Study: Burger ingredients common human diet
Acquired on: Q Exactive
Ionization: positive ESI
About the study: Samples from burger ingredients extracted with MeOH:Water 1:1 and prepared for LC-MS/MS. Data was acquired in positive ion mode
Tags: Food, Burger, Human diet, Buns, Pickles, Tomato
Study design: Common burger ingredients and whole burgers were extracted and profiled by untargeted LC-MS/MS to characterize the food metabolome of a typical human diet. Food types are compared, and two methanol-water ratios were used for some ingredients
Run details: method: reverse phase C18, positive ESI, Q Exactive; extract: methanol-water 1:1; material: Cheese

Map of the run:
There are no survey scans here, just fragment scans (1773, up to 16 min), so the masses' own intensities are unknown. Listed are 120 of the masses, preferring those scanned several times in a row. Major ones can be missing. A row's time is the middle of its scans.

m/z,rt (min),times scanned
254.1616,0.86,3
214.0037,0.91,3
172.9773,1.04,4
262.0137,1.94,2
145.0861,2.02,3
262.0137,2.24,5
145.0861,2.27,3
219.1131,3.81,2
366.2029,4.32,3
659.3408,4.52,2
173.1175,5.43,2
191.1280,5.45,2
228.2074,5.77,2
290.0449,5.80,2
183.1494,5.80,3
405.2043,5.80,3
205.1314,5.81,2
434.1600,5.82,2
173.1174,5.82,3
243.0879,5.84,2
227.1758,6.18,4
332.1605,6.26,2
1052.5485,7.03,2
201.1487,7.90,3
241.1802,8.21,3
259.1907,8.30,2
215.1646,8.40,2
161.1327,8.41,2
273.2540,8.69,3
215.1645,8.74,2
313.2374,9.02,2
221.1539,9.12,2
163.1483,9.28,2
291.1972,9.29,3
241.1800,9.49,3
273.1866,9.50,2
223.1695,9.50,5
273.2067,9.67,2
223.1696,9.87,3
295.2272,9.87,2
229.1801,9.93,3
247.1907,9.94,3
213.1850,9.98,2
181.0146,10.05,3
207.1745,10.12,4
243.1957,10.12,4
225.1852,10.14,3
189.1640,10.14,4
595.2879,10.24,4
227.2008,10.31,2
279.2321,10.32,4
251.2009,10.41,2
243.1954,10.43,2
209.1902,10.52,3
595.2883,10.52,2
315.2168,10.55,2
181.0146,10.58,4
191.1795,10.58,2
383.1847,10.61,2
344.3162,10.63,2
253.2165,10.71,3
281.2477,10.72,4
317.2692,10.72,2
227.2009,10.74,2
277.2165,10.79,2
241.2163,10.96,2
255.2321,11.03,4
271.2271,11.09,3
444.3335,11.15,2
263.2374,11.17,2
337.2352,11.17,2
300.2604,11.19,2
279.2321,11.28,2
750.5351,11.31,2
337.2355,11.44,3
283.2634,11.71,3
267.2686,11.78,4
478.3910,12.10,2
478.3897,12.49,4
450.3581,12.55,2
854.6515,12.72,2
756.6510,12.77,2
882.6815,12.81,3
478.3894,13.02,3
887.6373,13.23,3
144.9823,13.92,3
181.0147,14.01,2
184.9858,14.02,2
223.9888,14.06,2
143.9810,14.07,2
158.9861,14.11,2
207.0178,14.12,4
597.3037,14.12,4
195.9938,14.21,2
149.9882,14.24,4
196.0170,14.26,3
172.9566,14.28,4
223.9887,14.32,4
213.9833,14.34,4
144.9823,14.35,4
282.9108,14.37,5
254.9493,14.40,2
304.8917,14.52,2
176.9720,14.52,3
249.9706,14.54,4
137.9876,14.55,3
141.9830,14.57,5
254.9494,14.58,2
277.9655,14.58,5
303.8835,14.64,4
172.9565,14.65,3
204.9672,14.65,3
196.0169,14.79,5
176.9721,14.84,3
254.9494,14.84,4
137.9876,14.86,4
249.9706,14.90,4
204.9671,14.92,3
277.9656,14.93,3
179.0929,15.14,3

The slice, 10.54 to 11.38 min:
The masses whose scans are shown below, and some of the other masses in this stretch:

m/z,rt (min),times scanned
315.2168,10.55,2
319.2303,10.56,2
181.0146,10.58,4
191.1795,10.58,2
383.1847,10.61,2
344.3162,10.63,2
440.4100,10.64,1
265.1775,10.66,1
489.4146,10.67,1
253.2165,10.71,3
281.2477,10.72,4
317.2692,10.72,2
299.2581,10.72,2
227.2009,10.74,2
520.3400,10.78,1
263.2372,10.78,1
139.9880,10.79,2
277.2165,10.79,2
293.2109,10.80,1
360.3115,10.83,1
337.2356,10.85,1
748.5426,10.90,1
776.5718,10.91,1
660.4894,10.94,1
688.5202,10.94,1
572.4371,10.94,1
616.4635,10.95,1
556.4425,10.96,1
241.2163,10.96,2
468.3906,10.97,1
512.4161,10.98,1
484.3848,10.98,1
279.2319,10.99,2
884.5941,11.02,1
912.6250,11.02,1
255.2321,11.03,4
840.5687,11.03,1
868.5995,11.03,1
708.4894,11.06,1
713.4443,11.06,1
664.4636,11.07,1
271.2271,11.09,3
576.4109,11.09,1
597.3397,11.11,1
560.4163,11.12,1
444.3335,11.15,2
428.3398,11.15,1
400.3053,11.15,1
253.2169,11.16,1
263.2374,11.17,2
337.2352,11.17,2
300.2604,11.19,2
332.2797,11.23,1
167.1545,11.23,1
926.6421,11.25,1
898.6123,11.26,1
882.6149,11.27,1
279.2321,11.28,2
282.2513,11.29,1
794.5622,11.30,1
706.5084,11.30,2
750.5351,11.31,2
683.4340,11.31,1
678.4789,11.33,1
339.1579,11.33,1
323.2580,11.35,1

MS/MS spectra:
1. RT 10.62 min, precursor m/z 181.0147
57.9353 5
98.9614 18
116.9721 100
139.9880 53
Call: Likely inorganic or metal-containing ion.

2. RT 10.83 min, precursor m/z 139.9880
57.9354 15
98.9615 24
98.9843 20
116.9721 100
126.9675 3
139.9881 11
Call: Likely inorganic or metal-containing ion.

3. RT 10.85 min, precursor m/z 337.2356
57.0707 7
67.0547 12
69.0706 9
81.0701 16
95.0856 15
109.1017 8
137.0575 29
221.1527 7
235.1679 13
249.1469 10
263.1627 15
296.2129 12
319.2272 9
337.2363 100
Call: Tentatively the lipid FA 18:1;O2 (C18H34O4, [M+Na]+).

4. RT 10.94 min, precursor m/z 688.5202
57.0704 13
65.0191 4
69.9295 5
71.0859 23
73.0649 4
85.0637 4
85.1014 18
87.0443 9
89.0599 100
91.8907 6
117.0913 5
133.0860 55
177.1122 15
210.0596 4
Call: Tentatively CCCCCCCCCCCCOCCOCCOCCOCCOCCOCCOCCOCCOCCOCCOCCO or a related isomer (C34H70O12, [M+NH4]+).

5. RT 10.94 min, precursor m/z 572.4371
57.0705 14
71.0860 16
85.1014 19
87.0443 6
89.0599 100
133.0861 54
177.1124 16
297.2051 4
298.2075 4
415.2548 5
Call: Tentatively CCCCCCCCCCOCCOCCOCCOCCOCCOCCOCCOCCOCCO or a related isomer (C28H58O10, [M+NH4]+).

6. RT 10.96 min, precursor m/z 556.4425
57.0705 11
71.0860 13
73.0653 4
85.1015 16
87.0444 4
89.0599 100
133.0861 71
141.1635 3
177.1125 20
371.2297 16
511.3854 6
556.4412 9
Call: Tentatively Octaethylene glycol monododecyl ether, CCCCCCCCCCCCOCCOCCOCCOCCOCCOCCOCCOCCO or a related isomer (C28H58O9, [M+NH4]+).
Chance of each structure for C28H58O9 [M+NH4]+:
- Octaethylene glycol monododecyl ether, CCCCCCCCCCCCOCCOCCOCCOCCOCCOCCOCCOCCO 42%
- not listed 58%

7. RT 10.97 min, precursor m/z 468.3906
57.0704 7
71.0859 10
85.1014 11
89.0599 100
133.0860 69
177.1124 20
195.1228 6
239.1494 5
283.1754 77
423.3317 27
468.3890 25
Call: Losses from the precursor: C2H7N to 423.3317. Tentatively Hexaethylene glycol monododecyl ether, CCCCCCCCCCCCOCCOCCOCCOCCOCCOCCO or a related isomer (C24H50O7, [M+NH4]+).

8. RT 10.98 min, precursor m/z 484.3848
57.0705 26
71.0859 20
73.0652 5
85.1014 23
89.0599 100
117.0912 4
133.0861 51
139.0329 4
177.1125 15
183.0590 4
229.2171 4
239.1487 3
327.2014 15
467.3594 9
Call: Tentatively CCCCCCCCCCOCCOCCOCCOCCOCCOCCOCCO or a related isomer (C24H50O8, [M+NH4]+). Likely class: Organooxygen compounds.

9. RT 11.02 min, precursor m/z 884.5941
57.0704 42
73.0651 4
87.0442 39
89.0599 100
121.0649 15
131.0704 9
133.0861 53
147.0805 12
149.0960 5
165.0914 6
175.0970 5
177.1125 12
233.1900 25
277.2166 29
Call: Tentatively CC(C)(C)CC(C)(C)c1ccc(OCCOCCOCCOCCOCCOCCOCCOCCOCCOCCOCCOCCOCCOCCOCCO)cc1 (C44H82O16, [M+NH4]+).
Chance of each structure for C44H82O16 [M+NH4]+:
- CC(C)(C)CC(C)(C)c1ccc(OCCOCCOCCOCCOCCOCCOCCOCCOCCOCCOCCOCCOCCOCCOCCO)cc1 55%
- not listed 45%

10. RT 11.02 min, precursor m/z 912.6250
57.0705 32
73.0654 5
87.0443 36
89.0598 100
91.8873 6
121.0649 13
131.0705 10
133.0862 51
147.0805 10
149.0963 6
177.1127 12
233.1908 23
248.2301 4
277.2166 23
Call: C46H90NO16+; most likely C46H86O16 as [M+NH4]+. No structure assigned.
Chance of each structure for C46H86O16 [M+NH4]+:
- CCCCCCCCCCc1ccc(OCCOCCOCCOCCOCCOCCOCCOCCOCCOCCOCCOCCOCCOCCOCCO)cc1 (in silico) 7%
- CCOCCOCCOCCOCCOCCOCCOCCOCCOCCOCCOCCOCCOCCOCCOCCOc1ccc(C(C)(C)CC(C)(C)C)cc1 (in silico) 6%
- CCCCCCCCc1ccc(OCCOCCOCCOCCOCCOCCOCCOCCOCCOCCOCCOCCOCCOCCOCCOCC)cc1 (in silico) 4%
- not listed 83%

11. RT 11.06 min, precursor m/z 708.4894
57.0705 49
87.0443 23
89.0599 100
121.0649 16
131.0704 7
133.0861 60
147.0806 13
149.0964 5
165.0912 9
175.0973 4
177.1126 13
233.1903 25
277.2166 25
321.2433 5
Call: Likely Octoxynol-11, CC(C)(C)CC(C)(C)c1ccc(OCCOCCOCCOCCOCCOCCOCCOCCOCCOCCOCCO)cc1 (C36H66O12, [M+NH4]+).
Chance of each structure for C36H66O12 [M+NH4]+:
- Octoxynol-11, CC(C)(C)CC(C)(C)c1ccc(OCCOCCOCCOCCOCCOCCOCCOCCOCCOCCOCCO)cc1 75%
- CCCCCCCCc1ccc(OCCOCCOCCOCCOCCOCCOCCOCCOCCOCCOCCO)cc1 3%
- not listed 22%

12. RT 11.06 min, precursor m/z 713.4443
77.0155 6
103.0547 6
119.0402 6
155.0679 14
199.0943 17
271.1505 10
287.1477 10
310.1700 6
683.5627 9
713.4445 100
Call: Appears at about the same time as scan 11, and the two masses fit one molecule, C36H66O12, as [M+NH4]+ there and [M+Na]+ here. Likely Octoxynol-11, CC(C)(C)CC(C)(C)c1ccc(OCCOCCOCCOCCOCCOCCOCCOCCOCCOCCOCCO)cc1 (C36H66O12, [M+Na]+). Likely class: Benzene and substituted derivatives. This ion alone may not settle the call.

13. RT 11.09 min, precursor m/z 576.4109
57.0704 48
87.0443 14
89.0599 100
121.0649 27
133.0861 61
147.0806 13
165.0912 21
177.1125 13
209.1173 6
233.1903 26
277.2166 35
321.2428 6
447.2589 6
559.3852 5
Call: Tentatively Anapoe-X-114, CC(C)(C)CC(C)(C)c1ccc(OCCOCCOCCOCCOCCOCCOCCOCCO)cc1 (C30H54O9, [M+NH4]+).
Chance of each structure for C30H54O9 [M+NH4]+:
- Anapoe-X-114, CC(C)(C)CC(C)(C)c1ccc(OCCOCCOCCOCCOCCOCCOCCOCCO)cc1 54%
- CCCCCCCCc1ccc(OCCOCCOCCOCCOCCOCCOCCOCCO)cc1 11%
- not listed 35%

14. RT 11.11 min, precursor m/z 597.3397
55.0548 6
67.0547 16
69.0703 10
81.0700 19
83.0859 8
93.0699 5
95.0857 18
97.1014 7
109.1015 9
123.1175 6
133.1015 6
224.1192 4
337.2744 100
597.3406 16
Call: Elutes with scan 13, and the two masses fit one molecule, C30H54O9, as [M+NH4]+ there and [M+K]+ here. So this ion is probably C30H54KO9+.

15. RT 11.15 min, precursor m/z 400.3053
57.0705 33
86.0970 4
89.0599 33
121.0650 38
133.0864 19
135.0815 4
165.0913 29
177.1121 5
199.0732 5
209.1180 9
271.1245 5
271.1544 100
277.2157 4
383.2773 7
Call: Likely Triton X-45(n=4), CC(C)(C)CC(C)(C)c1ccc(OCCOCCOCCOCCO)cc1 (C22H38O5, [M+NH4]+).
Chance of each structure for C22H38O5 [M+NH4]+:
- Triton X-45(n=4), CC(C)(C)CC(C)(C)c1ccc(OCCOCCOCCOCCO)cc1 79%
- not listed 21%

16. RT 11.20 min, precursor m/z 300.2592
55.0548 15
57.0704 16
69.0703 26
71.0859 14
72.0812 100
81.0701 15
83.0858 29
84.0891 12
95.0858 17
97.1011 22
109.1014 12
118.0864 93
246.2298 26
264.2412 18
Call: Low-mass fragments fit 97.1011 C7H13+, 95.0858 C7H11+, 83.0858 C6H11+, 72.0812 C4H10N+, 69.0703 C5H9+. Formula: undetermined. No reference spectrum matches.

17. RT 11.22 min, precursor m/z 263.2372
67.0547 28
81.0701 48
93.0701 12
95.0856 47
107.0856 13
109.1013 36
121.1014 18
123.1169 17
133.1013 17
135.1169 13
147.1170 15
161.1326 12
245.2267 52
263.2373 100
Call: Losses from the precursor: H2O to 245.2267. Ion formula C18H31O+; adduct and structure open.

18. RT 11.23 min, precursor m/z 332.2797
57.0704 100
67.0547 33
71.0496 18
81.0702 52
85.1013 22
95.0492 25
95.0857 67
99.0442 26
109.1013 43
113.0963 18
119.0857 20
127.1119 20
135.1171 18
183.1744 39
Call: C18H38NO4+; most likely C18H34O4 as [M+NH4]+. No structure assigned.

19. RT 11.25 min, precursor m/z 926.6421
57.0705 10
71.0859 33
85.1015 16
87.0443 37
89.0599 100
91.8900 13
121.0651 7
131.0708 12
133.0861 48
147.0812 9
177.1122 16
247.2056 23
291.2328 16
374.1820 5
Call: Low-mass fragments fit 133.0861 C6H13O3+, 89.0599 C4H9O2+, 87.0443 C4H7O2+, 85.1015 C6H13+, 71.0859 C5H11+. Commonly read as 133.0861 (polyethylene glycol unit), 89.0599 (polyethylene glycol unit), though other structures fit. Formula: undetermined. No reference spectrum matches.

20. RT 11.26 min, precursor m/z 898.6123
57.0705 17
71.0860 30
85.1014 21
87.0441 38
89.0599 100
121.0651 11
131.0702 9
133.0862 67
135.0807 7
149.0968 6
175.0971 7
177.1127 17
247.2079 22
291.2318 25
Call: Tentatively CCCCCCCCCc1ccc(OCCOCCOCCOCCOCCOCCOCCOCCOCCOCCOCCOCCOCCOCCOCCO)cc1 or a related isomer (C45H84O16, [M+NH4]+).
Chance of each structure for C45H84O16 [M+NH4]+:
- CCCCCCCCCc1ccc(OCCOCCOCCOCCOCCOCCOCCOCCOCCOCCOCCOCCOCCOCCOCCO)cc1 38%
- CCCCCCCCCc1ccccc1OCCOCCOCCOCCOCCOCCOCCOCCOCCOCCOCCOCCOCCOCCOCCO 6%
- CCC(C)CCC(CC)c1ccc(OCCOCCOCCOCCOCCOCCOCCOCCOCCOCCOCCOCCOCCOCCOCCO)cc1 4%
- CCCCCCC(C)(C)c1ccc(OCCOCCOCCOCCOCCOCCOCCOCCOCCOCCOCCOCCOCCOCCOCCO)cc1 4%
- CCCCCC(C)(CC)c1ccc(OCCOCCOCCOCCOCCOCCOCCOCCOCCOCCOCCOCCOCCOCCOCCO)cc1 3%
- not listed 45%

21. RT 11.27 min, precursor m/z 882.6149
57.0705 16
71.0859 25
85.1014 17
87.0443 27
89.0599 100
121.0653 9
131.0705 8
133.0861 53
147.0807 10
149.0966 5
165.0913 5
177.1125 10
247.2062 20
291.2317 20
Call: Low-mass fragments fit 133.0861 C6H13O3+, 89.0599 C4H9O2+, 87.0443 C4H7O2+, 85.1014 C6H13+, 71.0859 C5H11+. Commonly read as 133.0861 (polyethylene glycol unit), 89.0599 (polyethylene glycol unit), though other structures fit. Formula: undetermined. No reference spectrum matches.

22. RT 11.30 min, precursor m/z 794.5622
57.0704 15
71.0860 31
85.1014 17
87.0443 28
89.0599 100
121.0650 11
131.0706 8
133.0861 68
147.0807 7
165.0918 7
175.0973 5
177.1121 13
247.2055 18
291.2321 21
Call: Best ion formula, uncertain: C39H81NNaO13+. This ion alone may not settle the call.

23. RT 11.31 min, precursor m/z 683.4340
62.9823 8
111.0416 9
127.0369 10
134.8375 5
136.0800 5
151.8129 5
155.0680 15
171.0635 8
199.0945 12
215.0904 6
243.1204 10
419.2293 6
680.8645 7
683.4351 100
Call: C35H64NaO11+; most likely C35H64O11 as [M+Na]+. No structure assigned. This ion alone may not settle the call.

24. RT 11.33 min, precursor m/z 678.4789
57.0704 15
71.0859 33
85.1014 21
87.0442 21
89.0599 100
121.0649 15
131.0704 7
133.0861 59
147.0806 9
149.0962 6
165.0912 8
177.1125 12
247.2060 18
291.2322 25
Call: Appears at about the same time as scan 23, and the two masses fit one molecule, C35H64O11, as [M+Na]+ there and [M+NH4]+ here. Tentatively CCCCCCCCCc1ccc(OCCOCCOCCOCCOCCOCCOCCOCCOCCOCCO)cc1 or a related isomer (C35H64O11, [M+NH4]+). Likely class: Phenol ethers.
Chance of each structure for C35H64O11 [M+NH4]+:
- CCCCCCCCCc1ccc(OCCOCCOCCOCCOCCOCCOCCOCCOCCOCCO)cc1 18%
- CCCCCCC(C)(C)c1ccc(OCCOCCOCCOCCOCCOCCOCCOCCOCCOCCO)cc1 14%
- CC(C)CC(C)CC(C)c1ccc(OCCOCCOCCOCCOCCOCCOCCOCCOCCOCCO)cc1 6%
- not listed 62%

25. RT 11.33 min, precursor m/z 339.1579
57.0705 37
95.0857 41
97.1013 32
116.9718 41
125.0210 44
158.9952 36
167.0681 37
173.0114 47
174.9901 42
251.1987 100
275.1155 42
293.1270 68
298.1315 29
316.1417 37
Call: Low-mass fragments fit 97.1013 C7H13+, 95.0857 C7H11+, 57.0705 C4H9+. Formula: undetermined. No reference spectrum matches.

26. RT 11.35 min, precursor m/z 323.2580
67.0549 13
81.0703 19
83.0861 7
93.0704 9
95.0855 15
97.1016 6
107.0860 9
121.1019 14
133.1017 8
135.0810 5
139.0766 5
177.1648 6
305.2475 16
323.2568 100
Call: Ion formula C20H35O3+; adduct and structure open.

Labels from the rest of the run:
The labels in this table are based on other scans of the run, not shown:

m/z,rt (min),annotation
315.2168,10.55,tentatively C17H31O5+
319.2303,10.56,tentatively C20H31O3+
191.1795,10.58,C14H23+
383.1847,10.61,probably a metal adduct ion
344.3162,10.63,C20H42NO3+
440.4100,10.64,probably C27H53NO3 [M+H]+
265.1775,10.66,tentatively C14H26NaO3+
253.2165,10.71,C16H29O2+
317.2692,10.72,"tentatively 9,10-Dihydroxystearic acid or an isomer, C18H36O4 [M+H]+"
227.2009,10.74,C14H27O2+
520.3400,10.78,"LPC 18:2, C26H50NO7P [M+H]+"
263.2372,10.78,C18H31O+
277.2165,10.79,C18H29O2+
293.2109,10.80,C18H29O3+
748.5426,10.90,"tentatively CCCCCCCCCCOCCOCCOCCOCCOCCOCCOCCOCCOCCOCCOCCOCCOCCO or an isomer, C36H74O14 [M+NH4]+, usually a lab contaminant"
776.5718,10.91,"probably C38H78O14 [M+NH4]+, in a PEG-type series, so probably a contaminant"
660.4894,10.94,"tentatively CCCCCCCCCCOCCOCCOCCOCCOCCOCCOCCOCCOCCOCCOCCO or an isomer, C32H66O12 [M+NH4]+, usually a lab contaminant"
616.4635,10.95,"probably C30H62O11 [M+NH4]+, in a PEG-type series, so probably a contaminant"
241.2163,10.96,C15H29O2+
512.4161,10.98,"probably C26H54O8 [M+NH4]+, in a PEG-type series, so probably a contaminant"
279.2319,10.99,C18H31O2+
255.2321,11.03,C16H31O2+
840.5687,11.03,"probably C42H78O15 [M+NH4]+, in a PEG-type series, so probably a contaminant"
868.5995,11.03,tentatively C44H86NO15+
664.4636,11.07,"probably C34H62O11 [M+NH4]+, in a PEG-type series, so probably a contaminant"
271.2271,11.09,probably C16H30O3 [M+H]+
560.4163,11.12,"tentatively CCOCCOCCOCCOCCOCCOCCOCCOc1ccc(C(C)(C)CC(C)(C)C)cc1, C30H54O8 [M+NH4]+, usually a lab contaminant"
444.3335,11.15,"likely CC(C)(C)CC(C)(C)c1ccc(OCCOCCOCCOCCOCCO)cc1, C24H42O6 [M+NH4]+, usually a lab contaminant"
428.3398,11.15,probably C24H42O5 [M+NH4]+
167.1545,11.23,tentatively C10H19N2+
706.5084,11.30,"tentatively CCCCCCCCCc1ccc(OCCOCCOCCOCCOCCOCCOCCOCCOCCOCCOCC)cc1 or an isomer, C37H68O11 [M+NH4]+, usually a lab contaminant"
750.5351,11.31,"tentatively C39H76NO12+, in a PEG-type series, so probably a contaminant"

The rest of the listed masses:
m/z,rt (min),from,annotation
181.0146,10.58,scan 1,probably an inorganic or metal-containing ion
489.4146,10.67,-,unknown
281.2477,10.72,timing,"probably [M+H-2H2O]+ of the molecule that gives 317.2692 (tentatively 9,10-Dihydroxystearic acid or an isomer)"
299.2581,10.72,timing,"probably [M+H-H2O]+ of the molecule that gives 317.2692 (tentatively 9,10-Dihydroxystearic acid or an isomer)"
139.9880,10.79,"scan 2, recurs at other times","probably an inorganic or metal-containing ion (perhaps background, or a peak's tail)"
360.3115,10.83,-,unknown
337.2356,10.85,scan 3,"tentatively FA 18:1;O2, C18H34O4 [M+Na]+"
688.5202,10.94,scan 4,"tentatively CCCCCCCCCCCCOCCOCCOCCOCCOCCOCCOCCOCCOCCOCCOCCO or an isomer, C34H70O12 [M+NH4]+, usually a lab contaminant"
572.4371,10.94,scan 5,"tentatively CCCCCCCCCCOCCOCCOCCOCCOCCOCCOCCOCCOCCO or an isomer, C28H58O10 [M+NH4]+, usually a lab contaminant"
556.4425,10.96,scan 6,"tentatively Octaethylene glycol monododecyl ether or an isomer, C28H58O9 [M+NH4]+, usually a lab contaminant"
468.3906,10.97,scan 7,"tentatively Hexaethylene glycol monododecyl ether or an isomer, C24H50O7 [M+NH4]+, usually a lab contaminant"
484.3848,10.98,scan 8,"tentatively CCCCCCCCCCOCCOCCOCCOCCOCCOCCOCCO or an isomer, C24H50O8 [M+NH4]+, usually a lab contaminant"
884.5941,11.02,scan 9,"tentatively CC(C)(C)CC(C)(C)c1ccc(OCCOCCOCCOCCOCCOCCOCCOCCOCCOCCOCCOCCOCCOCCOCCO)cc1, C44H82O16 [M+NH4]+, usually a lab contaminant"
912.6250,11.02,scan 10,probably C46H86O16 [M+NH4]+
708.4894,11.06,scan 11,"likely Octoxynol-11, C36H66O12 [M+NH4]+, usually a lab contaminant"
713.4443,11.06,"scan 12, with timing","probably [M+Na]+ of the molecule that gives 708.4894 (likely Octoxynol-11), usually a lab contaminant"
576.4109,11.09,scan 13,"tentatively Anapoe-X-114, C30H54O9 [M+NH4]+, usually a lab contaminant"
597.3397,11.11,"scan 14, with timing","probably [M+K]+ of the molecule that gives 576.4109 (tentatively Anapoe-X-114), usually a lab contaminant"
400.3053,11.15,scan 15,"likely Triton X-45(n=4), C22H38O5 [M+NH4]+, usually a lab contaminant"
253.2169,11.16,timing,probably [M+H-H2O]+ of the molecule that gives 271.2271 (C16H30O3)
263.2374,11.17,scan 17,C18H31O+
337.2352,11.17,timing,probably [M+Na]+ of the molecule that gives 332.2797 (C18H34O4)
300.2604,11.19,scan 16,unknown
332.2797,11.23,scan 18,probably C18H34O4 [M+NH4]+
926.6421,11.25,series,"likely a PEG-type polymer or detergent, one of a series with steps of C2H4O"
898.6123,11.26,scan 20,"tentatively CCCCCCCCCc1ccc(OCCOCCOCCOCCOCCOCCOCCOCCOCCOCCOCCOCCOCCOCCOCCO)cc1 or an isomer, C45H84O16 [M+NH4]+, usually a lab contaminant"
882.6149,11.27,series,"likely a PEG-type polymer or detergent, one of a series with steps of C2H4O"
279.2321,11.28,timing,probably [M+H-2H2O]+ of the molecule that gives 332.2797 (C18H34O4)
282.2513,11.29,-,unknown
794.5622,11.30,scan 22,"tentatively C39H81NNaO13+, in a PEG-type series, so probably a contaminant"
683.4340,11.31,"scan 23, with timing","probably [M+Na]+ of the molecule that gives 678.4789 (C35H64O11), usually a lab contaminant"
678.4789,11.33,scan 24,"tentatively CCCCCCCCCc1ccc(OCCOCCOCCOCCOCCOCCOCCOCCOCCOCCO)cc1 or an isomer, C35H64O11 [M+NH4]+, usually a lab contaminant"
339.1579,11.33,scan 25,unknown
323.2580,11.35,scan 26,C20H35O3+

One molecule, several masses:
- At 10.72 min, 3 masses probably come from one molecule, tentatively 9,10-Dihydroxystearic acid or an isomer (C18H36O4): 317.2692 [M+H]+, 299.2581 [M+H-H2O]+ and 281.2477 [M+H-2H2O]+.
- At 11.06 min, 2 masses probably come from one molecule, likely Octoxynol-11 (C36H66O12), usually a lab contaminant: 708.4894 [M+NH4]+ and 713.4443 [M+Na]+.
- At 11.09 min, 2 masses probably come from one molecule, C16H30O3: 271.2271 [M+H]+ and 253.2169 [M+H-H2O]+.
- At 11.09 min, 2 masses probably come from one molecule, tentatively Anapoe-X-114 (C30H54O9), usually a lab contaminant: 576.4109 [M+NH4]+ and 597.3397 [M+K]+.
- At 11.23 min, 3 masses probably come from one molecule, C18H34O4: 332.2797 [M+NH4]+, 337.2352 [M+Na]+ and 279.2321 [M+H-2H2O]+.
- At 11.33 min, 2 masses probably come from one molecule, tentatively CCCCCCCCCc1ccc(OCCOCCOCCOCCOCCOCCOCCOCCOCCOCCO)cc1 or an isomer (C35H64O11), usually a lab contaminant: 678.4789 [M+NH4]+ and 683.4340 [M+Na]+.